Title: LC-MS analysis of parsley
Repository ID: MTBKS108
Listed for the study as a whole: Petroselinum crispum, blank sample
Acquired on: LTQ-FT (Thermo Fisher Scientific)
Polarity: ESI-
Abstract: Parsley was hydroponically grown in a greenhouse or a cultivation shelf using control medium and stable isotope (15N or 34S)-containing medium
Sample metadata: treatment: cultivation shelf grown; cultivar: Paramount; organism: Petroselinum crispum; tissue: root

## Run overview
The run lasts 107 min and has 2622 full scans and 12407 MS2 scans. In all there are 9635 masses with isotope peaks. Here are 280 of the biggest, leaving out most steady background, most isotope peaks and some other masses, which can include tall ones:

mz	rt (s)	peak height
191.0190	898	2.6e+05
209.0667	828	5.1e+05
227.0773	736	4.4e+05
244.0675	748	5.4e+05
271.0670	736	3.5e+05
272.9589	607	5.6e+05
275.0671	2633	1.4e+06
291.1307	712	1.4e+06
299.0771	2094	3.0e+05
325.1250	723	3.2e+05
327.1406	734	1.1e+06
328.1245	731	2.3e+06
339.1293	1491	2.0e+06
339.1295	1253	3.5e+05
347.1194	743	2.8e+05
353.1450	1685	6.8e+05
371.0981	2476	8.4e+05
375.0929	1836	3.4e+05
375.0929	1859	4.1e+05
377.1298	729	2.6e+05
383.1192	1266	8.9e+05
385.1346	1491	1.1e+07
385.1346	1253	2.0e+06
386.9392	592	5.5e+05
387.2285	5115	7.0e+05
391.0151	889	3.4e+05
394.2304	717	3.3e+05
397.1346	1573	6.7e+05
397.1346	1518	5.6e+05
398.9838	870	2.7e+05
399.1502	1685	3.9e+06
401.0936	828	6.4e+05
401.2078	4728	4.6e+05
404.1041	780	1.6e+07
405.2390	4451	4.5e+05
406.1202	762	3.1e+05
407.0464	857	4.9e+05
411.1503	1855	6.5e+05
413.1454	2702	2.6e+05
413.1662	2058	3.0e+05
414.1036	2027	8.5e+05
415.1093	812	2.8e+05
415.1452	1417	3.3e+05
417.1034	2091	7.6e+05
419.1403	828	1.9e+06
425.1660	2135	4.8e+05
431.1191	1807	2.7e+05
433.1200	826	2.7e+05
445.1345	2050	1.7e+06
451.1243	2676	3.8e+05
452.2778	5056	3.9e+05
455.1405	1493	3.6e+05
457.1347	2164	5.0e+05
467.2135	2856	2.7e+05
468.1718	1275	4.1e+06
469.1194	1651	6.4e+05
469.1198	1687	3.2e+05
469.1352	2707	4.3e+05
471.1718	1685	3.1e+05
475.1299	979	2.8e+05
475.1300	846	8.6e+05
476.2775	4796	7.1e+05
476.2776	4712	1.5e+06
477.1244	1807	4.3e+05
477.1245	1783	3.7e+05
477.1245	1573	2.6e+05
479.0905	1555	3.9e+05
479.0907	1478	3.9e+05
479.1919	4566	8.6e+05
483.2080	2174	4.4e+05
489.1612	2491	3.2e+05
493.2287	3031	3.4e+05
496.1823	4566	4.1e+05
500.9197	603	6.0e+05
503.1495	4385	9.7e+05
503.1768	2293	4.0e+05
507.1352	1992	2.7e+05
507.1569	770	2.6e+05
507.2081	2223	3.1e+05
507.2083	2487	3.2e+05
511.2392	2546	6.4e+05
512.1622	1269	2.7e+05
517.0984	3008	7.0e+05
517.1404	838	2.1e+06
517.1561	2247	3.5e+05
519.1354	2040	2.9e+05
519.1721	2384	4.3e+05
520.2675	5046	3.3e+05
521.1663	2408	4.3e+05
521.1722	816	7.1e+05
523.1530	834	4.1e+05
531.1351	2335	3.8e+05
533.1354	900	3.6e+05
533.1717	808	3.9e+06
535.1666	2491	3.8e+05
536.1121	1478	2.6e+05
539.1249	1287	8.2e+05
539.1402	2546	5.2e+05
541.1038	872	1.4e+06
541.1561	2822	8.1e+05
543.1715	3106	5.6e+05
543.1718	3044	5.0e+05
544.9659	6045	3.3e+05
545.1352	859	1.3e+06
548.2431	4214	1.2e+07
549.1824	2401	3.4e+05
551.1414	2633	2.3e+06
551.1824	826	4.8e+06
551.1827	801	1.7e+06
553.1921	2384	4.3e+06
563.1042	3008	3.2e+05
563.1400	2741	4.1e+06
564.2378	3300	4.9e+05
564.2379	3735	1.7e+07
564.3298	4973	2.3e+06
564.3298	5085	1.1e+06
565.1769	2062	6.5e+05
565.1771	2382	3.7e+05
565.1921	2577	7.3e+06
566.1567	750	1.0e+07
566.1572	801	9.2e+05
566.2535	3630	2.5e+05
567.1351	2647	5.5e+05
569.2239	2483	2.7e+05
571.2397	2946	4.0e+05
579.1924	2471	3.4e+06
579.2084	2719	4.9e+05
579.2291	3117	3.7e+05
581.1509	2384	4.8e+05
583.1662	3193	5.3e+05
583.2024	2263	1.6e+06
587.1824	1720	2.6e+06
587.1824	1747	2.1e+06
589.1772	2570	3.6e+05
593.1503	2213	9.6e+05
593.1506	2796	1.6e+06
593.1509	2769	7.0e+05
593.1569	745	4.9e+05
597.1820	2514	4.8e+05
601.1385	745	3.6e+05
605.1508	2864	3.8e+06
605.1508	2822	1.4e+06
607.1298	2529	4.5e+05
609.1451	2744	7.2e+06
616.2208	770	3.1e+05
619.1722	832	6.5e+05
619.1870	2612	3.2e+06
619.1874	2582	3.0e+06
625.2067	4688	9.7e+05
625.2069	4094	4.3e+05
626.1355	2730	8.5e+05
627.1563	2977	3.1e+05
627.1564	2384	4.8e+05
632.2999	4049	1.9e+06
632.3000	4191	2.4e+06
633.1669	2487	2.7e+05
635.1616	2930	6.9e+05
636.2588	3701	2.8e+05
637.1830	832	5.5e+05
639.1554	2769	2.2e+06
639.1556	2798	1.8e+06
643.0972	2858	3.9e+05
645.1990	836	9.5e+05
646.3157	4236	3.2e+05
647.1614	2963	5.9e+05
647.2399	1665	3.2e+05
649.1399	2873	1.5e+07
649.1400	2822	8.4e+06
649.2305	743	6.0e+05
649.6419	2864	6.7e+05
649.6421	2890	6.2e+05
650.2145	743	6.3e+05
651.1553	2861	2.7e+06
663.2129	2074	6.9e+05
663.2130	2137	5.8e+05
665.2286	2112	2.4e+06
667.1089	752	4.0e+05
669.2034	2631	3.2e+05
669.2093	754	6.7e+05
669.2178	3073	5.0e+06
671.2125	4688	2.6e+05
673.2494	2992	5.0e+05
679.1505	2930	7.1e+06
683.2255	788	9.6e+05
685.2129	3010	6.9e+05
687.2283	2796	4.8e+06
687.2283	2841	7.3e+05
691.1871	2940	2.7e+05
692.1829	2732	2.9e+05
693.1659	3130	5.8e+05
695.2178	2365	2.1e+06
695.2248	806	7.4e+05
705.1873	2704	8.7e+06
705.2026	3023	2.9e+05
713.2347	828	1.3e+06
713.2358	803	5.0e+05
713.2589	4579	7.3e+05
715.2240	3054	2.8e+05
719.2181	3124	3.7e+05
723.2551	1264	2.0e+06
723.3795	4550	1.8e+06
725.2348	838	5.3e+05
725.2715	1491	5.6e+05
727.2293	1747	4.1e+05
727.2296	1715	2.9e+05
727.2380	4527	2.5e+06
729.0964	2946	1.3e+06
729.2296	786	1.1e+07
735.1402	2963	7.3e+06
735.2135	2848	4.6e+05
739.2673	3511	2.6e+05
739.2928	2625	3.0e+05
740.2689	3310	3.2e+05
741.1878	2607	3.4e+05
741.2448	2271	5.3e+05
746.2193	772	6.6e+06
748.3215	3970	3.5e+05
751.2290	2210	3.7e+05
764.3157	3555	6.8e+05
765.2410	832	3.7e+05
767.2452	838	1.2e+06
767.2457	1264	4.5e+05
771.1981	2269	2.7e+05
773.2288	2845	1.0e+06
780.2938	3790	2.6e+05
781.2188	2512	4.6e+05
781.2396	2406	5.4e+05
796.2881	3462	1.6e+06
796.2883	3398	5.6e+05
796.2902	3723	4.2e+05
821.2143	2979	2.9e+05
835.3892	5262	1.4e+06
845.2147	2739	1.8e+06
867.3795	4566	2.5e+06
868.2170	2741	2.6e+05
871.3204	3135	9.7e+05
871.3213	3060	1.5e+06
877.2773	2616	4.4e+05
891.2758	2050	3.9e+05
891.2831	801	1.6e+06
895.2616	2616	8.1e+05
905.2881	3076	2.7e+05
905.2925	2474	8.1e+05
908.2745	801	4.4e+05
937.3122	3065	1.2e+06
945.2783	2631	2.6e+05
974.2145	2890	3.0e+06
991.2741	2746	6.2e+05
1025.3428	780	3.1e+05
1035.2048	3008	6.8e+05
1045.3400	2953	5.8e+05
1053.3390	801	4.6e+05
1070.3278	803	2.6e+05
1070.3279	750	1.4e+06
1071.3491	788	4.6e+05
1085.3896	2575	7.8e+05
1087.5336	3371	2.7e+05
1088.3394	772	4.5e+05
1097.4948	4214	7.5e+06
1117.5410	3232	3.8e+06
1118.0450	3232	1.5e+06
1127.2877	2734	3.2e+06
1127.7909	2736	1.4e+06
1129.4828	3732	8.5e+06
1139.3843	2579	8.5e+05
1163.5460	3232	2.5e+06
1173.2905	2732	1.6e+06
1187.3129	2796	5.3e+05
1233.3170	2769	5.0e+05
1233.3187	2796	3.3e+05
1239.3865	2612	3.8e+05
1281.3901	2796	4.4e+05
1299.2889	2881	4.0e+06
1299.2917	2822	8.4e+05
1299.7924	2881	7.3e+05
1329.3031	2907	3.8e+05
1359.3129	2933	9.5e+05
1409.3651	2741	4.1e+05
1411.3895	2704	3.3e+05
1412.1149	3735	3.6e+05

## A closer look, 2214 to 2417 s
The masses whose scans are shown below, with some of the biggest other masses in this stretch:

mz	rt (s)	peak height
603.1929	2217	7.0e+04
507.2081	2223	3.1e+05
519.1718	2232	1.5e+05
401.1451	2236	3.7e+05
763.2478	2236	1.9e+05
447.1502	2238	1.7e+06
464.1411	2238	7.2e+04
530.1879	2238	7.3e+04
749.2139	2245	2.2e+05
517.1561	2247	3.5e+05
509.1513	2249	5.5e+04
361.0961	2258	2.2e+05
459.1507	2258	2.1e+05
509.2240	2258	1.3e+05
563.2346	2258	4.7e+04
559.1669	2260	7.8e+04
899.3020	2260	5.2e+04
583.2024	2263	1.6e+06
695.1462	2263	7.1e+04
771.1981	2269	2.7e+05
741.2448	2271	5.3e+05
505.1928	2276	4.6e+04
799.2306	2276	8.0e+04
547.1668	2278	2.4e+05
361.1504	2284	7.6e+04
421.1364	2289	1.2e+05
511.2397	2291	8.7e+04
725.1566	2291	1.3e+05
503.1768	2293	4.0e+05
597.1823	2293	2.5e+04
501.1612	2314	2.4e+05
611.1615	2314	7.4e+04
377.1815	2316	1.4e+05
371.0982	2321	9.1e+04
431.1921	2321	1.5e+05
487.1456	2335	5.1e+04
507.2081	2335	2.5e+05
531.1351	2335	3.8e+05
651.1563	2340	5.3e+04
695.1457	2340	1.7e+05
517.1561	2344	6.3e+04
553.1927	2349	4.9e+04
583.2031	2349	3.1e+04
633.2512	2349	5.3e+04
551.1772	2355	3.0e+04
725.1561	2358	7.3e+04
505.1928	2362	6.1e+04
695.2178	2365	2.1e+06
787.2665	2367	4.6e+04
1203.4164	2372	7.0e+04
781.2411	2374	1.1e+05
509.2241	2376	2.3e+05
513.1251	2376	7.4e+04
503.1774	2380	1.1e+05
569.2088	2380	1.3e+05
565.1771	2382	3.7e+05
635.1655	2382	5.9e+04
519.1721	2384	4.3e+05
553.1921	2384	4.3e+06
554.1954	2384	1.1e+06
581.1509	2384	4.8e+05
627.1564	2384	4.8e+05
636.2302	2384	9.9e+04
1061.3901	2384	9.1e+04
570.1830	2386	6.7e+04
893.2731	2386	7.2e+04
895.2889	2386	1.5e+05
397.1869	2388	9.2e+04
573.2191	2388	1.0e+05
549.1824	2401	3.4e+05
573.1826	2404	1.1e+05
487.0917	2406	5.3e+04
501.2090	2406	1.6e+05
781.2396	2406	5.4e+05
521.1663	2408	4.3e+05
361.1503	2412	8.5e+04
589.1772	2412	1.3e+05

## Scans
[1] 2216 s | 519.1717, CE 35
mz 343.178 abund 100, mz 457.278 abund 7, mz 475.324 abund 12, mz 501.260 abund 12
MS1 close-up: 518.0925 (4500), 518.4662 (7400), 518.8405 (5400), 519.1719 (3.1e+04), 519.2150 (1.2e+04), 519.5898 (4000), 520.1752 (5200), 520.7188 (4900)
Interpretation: Ranked ion formulas (unconfirmed): C22H31O14-, score 0.45. The spectrum may be mixed.

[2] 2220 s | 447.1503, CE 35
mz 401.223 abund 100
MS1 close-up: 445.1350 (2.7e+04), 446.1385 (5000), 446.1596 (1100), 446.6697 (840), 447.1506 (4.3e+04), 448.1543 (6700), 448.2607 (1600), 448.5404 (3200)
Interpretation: Best ion formula, uncertain: C19H27O12-. This ion alone may not settle the call. Much of the strong signal is not assigned to this ion.

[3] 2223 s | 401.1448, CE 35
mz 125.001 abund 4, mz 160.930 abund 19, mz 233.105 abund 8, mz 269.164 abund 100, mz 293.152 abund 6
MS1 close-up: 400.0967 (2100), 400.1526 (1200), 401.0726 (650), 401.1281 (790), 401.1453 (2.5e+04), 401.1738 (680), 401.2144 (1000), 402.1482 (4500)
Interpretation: Appears at about the same time as scan 2, and the two masses fit one molecule, C18H26O10, as [M+HCOO]- there and [M-H]- here. So this ion is probably C18H25O10-.

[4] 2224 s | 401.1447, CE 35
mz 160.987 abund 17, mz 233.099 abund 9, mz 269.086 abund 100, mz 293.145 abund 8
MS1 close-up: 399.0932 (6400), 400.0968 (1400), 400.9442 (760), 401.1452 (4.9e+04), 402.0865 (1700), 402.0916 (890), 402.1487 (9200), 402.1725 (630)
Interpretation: Elutes with scan 2, and the two masses fit one molecule, C18H26O10, as [M+HCOO]- there and [M-H]- here. That would make the ion C18H25O10-.

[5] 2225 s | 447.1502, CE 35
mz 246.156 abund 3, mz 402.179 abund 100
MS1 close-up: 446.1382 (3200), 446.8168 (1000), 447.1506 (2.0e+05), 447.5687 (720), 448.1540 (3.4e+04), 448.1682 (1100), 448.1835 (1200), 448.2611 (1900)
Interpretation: Best ion formula, uncertain: C19H27O12-. A better scan would help confirm this. Much of the strong signal is not assigned to this ion.

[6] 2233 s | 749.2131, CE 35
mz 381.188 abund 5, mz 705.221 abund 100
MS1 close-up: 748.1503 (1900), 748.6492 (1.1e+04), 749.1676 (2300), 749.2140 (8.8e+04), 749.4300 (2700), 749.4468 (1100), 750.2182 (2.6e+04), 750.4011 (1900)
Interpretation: C25H42N4O20P- fits the precursor's mass; [M-H]- of C25H43N4O20P. Structure not assigned.
Peak assignments: 381.188 = C15H29N2O9-; 705.221 = C24H42N4O18P- (loss of CO2)

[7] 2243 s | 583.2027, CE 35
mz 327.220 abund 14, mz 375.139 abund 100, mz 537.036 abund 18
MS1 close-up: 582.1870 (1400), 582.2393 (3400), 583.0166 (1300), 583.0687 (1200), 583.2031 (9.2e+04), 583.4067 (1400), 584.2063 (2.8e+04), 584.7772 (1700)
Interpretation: The ion is C27H35O14-. A better scan would help confirm this. Much of the strong signal is not assigned to this ion.

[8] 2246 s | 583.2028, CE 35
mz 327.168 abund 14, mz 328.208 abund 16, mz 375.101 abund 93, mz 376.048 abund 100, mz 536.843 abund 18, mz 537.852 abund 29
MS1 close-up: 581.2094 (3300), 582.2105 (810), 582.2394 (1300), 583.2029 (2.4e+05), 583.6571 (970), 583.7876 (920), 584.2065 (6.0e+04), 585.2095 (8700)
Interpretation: The ion is C27H35O14-. A better scan would help confirm this. Much of the strong signal is not assigned to this ion.

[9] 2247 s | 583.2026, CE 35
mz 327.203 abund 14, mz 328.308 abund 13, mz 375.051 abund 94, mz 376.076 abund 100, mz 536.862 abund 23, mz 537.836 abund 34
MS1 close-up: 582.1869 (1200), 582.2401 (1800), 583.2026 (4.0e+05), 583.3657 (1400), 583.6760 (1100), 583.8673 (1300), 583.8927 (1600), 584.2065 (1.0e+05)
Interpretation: The ion is C27H35O14-. A better scan would help confirm this. Much of the strong signal is not assigned to this ion.

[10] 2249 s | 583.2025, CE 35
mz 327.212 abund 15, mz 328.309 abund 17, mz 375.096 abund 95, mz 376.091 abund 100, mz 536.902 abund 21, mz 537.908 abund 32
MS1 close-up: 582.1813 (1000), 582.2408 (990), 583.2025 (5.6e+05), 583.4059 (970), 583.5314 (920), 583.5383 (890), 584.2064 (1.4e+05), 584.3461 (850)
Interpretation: The ion is C27H35O14-. A better scan would help confirm this. Much of the strong signal is not assigned to this ion.

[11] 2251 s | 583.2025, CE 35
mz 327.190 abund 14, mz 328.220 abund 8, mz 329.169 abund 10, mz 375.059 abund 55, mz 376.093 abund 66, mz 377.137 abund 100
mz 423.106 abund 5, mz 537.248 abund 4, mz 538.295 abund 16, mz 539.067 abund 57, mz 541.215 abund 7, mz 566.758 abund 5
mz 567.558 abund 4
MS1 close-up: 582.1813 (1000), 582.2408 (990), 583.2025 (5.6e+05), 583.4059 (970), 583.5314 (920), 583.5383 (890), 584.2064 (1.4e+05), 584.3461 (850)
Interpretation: The ion is C27H35O14-. A better scan would help confirm this. Much of the strong signal is not assigned to this ion.

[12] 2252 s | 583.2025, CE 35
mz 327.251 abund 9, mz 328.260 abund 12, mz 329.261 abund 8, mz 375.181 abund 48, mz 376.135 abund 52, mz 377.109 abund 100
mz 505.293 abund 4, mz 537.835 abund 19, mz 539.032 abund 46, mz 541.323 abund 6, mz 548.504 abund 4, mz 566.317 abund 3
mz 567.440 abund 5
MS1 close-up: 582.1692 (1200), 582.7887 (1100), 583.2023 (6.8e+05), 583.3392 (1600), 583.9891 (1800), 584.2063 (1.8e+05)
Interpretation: The ion is C27H35O14-. A better scan would help confirm this.
Peak assignments: 375.181 = C21H27O6-; 377.109 = C15H21O11-

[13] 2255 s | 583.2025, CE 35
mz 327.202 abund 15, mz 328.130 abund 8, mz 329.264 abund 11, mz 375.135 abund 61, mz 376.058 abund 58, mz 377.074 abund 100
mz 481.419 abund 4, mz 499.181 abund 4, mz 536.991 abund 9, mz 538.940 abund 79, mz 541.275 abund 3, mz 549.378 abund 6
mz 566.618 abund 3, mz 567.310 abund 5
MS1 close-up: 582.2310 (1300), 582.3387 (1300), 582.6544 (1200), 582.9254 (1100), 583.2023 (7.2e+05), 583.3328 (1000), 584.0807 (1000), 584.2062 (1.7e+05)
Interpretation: Best ion formula, uncertain: C27H35O14-. A better scan would help confirm this. Much of the strong signal is not assigned to this ion.

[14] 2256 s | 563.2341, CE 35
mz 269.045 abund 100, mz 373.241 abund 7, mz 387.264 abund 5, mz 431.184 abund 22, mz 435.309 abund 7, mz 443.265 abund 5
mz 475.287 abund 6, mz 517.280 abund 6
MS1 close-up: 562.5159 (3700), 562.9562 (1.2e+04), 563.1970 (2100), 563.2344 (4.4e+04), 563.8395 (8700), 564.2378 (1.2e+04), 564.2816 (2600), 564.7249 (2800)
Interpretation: Best ion formula, uncertain: C25H39O14-. A better scan would help confirm this.
Peak assignments: 269.045 = C15H9O5-

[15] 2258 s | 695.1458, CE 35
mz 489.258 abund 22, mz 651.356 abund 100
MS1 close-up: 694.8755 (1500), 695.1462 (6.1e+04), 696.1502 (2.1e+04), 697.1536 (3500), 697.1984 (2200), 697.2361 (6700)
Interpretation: Best ion formula, uncertain: C30H31O19-. Much of the strong signal is not assigned to this ion.

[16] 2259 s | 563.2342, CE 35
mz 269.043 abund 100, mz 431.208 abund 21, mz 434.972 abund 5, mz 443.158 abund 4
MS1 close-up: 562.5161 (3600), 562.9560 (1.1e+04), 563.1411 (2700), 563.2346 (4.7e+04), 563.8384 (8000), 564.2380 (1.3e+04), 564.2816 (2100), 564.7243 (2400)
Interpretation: Best ion formula, uncertain: C25H39O14-. A better scan would help confirm this.

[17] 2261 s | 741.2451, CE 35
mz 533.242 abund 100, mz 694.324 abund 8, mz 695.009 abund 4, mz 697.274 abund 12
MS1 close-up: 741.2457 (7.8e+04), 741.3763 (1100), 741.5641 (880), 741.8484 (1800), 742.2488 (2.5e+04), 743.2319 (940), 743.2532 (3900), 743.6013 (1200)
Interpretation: Ranked ion formulas (unconfirmed): C34H45O16S-, score 0.12.

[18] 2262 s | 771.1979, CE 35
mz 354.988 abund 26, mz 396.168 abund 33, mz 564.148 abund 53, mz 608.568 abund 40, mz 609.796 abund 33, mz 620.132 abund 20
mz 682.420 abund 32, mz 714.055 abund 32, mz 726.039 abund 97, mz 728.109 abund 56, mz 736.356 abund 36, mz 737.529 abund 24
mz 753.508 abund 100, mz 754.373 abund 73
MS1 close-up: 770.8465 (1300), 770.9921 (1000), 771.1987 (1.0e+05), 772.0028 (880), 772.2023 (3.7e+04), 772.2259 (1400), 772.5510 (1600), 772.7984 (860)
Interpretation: Best ion formula, uncertain: C33H39O21-. Much of the strong signal is not assigned to this ion.

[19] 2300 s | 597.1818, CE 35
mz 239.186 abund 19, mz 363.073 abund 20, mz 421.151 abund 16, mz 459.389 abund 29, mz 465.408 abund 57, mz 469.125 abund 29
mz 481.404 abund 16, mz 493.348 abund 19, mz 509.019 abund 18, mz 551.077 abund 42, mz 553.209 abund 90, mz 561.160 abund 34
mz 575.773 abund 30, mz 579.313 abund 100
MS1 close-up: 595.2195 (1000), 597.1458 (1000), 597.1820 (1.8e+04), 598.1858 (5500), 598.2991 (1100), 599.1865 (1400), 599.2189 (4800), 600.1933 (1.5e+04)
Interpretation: Best ion formula, uncertain: C27H33O15-. Much of the strong signal is not assigned to this ion.

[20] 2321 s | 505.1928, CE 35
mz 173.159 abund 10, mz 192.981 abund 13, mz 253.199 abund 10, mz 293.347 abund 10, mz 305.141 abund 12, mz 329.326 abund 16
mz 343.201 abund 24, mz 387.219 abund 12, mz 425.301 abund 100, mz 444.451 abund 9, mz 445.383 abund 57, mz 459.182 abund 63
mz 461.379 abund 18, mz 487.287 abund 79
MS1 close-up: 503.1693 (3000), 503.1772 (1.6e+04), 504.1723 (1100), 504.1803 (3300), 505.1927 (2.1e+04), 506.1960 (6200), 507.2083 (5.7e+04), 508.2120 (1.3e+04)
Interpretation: Best ion formula, uncertain: C22H33O13-. Much of the strong signal is not assigned to this ion.

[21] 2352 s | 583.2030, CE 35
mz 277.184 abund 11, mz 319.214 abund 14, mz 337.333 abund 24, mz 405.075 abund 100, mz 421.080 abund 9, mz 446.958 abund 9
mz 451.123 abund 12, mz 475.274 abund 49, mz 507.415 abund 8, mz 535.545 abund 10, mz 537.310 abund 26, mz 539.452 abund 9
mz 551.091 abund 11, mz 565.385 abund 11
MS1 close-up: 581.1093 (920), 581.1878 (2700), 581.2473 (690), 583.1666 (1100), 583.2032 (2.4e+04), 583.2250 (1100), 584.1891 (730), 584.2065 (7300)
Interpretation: Best ion formula, uncertain: C27H35O14-. A better scan would help confirm this. Much of the strong signal is not assigned to this ion.

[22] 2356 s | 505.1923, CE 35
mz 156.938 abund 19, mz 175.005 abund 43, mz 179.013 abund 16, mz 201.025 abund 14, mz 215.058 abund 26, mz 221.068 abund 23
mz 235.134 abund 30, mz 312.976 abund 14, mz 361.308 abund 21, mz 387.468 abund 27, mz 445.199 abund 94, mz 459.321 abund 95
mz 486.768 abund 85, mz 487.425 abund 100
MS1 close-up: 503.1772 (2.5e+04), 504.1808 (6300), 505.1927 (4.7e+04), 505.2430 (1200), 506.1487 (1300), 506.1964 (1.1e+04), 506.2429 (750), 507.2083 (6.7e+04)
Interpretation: Best ion formula, uncertain: C22H33O13-. Much of the strong signal is not assigned to this ion.

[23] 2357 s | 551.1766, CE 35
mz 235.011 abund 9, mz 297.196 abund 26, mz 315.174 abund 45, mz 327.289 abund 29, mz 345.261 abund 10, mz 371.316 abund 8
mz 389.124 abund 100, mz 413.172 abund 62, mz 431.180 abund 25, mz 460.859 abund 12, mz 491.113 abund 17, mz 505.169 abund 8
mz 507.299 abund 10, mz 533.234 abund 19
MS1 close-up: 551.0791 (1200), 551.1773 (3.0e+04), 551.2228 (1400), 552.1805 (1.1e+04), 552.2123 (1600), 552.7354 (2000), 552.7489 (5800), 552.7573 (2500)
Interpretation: Best ion formula, uncertain: C26H31O13-. Much of the strong signal is not assigned to this ion.

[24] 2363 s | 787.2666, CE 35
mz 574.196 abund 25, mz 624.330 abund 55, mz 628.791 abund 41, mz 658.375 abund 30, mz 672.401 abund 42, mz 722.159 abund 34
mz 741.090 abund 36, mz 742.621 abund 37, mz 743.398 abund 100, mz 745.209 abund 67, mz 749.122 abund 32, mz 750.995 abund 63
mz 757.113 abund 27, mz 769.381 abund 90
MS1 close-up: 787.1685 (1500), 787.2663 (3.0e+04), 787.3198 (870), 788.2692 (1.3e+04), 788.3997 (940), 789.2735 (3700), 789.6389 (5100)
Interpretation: Best ion formula, uncertain: C35H47O20-. Much of the strong signal is not assigned to this ion.

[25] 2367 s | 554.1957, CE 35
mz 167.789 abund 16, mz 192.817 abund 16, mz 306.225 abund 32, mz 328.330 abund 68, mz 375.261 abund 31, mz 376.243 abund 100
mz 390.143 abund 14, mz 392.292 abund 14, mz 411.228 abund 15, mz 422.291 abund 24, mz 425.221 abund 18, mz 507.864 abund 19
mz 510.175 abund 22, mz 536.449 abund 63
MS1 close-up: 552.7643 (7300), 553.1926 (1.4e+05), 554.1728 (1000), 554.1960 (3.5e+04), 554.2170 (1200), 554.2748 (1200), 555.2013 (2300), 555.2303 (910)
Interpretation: Best ion formula, uncertain: C26H33O13-. What was isolated is the M+1 isotope of that ion.

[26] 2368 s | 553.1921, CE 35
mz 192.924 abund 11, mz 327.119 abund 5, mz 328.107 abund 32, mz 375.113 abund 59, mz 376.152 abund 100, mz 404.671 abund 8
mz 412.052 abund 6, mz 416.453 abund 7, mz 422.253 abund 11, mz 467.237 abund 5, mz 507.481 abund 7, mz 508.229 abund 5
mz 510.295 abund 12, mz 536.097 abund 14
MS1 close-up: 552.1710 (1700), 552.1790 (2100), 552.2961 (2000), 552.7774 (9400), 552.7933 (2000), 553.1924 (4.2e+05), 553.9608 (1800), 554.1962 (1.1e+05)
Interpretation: Best ion formula, uncertain: C26H33O13-. A better scan would help confirm this.
Peak assignments: 375.113 = C12H23O13-; 376.152 = C20H24O7-•

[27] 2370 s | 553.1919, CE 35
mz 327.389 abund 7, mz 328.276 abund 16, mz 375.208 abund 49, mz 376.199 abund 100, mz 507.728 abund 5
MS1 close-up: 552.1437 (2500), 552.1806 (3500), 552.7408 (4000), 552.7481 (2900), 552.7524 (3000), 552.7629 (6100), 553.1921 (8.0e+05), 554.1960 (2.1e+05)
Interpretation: Best ion formula, uncertain: C26H33O13-. A better scan would help confirm this. Much of the strong signal is not assigned to this ion.

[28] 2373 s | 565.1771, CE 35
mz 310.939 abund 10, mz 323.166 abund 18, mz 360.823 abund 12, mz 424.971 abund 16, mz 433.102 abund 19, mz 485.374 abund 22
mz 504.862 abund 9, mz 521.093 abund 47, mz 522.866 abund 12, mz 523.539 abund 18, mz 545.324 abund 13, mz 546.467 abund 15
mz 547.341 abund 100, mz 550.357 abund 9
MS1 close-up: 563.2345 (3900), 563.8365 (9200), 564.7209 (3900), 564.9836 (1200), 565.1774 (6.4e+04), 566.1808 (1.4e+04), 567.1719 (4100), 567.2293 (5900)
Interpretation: Best ion formula, uncertain: C23H33O16-. Much of the strong signal is not assigned to this ion.

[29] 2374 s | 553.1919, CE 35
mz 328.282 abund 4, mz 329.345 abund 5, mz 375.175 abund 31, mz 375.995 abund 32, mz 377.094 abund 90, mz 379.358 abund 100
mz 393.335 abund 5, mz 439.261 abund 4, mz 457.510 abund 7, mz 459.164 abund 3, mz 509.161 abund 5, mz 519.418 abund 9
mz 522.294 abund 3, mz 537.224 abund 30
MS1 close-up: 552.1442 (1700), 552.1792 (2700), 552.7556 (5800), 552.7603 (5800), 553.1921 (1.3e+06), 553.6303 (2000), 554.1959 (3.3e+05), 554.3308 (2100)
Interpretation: Best ion formula, uncertain: C26H33O13-. A better scan would help confirm this. Much of the strong signal is not assigned to this ion.

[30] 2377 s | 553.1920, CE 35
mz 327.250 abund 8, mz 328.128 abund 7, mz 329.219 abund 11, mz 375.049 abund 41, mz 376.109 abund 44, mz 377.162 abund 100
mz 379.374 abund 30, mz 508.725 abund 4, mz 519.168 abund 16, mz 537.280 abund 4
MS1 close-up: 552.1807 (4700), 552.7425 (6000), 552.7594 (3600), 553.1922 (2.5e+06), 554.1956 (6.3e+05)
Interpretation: Best ion formula, uncertain: C26H33O13-. A better scan would help confirm this. Much of the strong signal is not assigned to this ion.

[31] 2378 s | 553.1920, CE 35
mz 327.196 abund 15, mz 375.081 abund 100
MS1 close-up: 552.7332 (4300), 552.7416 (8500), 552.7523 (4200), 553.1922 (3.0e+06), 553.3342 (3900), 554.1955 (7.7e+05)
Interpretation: Best ion formula, uncertain: C26H33O13-. A better scan would help confirm this. Much of the strong signal is not assigned to this ion.

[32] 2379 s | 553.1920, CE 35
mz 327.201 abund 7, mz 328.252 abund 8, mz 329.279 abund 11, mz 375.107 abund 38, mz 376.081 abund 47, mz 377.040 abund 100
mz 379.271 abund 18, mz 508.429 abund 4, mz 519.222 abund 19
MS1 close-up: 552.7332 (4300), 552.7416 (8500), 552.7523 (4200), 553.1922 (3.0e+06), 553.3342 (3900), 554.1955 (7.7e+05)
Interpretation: Best ion formula, uncertain: C26H33O13-. A better scan would help confirm this. Much of the strong signal is not assigned to this ion.

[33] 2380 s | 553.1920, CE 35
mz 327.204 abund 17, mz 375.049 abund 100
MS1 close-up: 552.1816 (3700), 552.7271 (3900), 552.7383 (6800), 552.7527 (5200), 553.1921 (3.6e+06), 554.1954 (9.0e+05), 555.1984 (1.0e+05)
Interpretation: Best ion formula, uncertain: C26H33O13-. A better scan would help confirm this. Much of the strong signal is not assigned to this ion.

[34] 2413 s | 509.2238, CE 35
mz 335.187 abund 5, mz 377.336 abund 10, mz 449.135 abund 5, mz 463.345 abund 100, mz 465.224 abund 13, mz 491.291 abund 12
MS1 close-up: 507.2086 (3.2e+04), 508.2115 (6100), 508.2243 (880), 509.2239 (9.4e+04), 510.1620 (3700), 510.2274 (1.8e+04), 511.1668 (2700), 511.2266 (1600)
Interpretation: Best ion formula, uncertain: C22H37O13-. A better scan would help confirm this. Much of the strong signal is not assigned to this ion.

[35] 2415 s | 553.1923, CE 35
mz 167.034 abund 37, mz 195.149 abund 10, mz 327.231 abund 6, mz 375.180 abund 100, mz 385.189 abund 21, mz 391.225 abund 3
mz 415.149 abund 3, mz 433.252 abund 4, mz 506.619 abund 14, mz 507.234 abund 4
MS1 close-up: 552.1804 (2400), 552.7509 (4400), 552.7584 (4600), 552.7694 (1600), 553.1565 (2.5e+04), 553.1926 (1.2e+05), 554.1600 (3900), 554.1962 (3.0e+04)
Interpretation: Best ion formula, uncertain: C26H33O13-.
Peak assignments: 167.034 = C8H7O4-; 375.180 = C21H27O6-

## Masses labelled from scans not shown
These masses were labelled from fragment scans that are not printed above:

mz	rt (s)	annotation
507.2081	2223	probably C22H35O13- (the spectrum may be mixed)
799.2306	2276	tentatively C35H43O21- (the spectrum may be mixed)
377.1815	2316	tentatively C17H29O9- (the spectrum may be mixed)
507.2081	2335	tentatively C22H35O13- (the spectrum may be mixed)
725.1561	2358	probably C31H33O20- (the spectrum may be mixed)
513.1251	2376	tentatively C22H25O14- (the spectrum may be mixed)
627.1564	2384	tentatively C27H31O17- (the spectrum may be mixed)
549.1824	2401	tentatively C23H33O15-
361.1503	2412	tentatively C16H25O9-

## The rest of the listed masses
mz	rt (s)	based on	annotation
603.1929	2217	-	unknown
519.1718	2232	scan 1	unknown
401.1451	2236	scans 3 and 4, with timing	probably [M-H]- of the molecule that gives 447.1502 (tentatively C18H26O10)
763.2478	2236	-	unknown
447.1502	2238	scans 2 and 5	tentatively C19H27O12- (the spectrum may be mixed), which with 401.1451 and 464.1411 fits [M+HCOO]- of C18H26O10
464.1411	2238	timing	probably [M+NO3]- of the molecule that gives 447.1502 (tentatively C18H26O10)
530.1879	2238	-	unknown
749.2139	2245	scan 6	probably C25H43N4O20P [M-H]-
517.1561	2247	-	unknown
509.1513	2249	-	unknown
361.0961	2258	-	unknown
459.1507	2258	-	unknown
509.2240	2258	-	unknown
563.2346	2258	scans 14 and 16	tentatively C25H39O14-
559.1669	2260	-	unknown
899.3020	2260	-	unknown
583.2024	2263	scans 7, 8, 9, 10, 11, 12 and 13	probably C27H35O14- (the spectrum may be mixed)
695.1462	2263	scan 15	tentatively C30H31O19- (the spectrum may be mixed)
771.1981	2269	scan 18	tentatively C33H39O21- (the spectrum may be mixed)
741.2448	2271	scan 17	unknown
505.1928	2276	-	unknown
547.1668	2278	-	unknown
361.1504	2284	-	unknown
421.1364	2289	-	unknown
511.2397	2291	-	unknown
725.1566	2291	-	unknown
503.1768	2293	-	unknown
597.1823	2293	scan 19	tentatively C27H33O15- (the spectrum may be mixed)
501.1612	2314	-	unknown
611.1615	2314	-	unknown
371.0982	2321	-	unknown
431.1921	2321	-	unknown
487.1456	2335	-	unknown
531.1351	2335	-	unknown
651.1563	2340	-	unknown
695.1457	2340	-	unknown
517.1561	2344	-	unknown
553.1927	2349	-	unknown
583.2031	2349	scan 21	tentatively C27H35O14- (the spectrum may be mixed)
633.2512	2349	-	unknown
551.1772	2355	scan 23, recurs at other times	tentatively C26H31O13- (the spectrum may be mixed) (perhaps background, or a peak's tail)
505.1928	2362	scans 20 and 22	tentatively C22H33O13- (the spectrum may be mixed)
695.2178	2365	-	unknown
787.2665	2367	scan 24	tentatively C35H47O20- (the spectrum may be mixed)
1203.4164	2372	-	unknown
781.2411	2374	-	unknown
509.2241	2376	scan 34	tentatively C22H37O13- (the spectrum may be mixed)
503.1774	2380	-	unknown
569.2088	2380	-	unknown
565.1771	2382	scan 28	tentatively C23H33O16- (the spectrum may be mixed)
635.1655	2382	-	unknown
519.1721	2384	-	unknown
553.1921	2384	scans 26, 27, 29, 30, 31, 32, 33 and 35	tentatively C26H33O13-
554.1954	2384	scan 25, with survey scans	probably an isotope peak of 553.1921
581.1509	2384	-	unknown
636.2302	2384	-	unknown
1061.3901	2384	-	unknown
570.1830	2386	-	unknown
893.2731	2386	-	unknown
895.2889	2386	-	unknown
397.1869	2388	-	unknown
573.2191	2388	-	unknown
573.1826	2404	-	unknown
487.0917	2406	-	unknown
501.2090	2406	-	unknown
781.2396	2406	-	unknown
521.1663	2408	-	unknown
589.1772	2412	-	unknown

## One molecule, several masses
- At 2238 s, 3 masses probably come from one molecule, C18H26O10: 447.1502 [M+HCOO]-, 401.1451 [M-H]- and 464.1411 [M+NO3]-.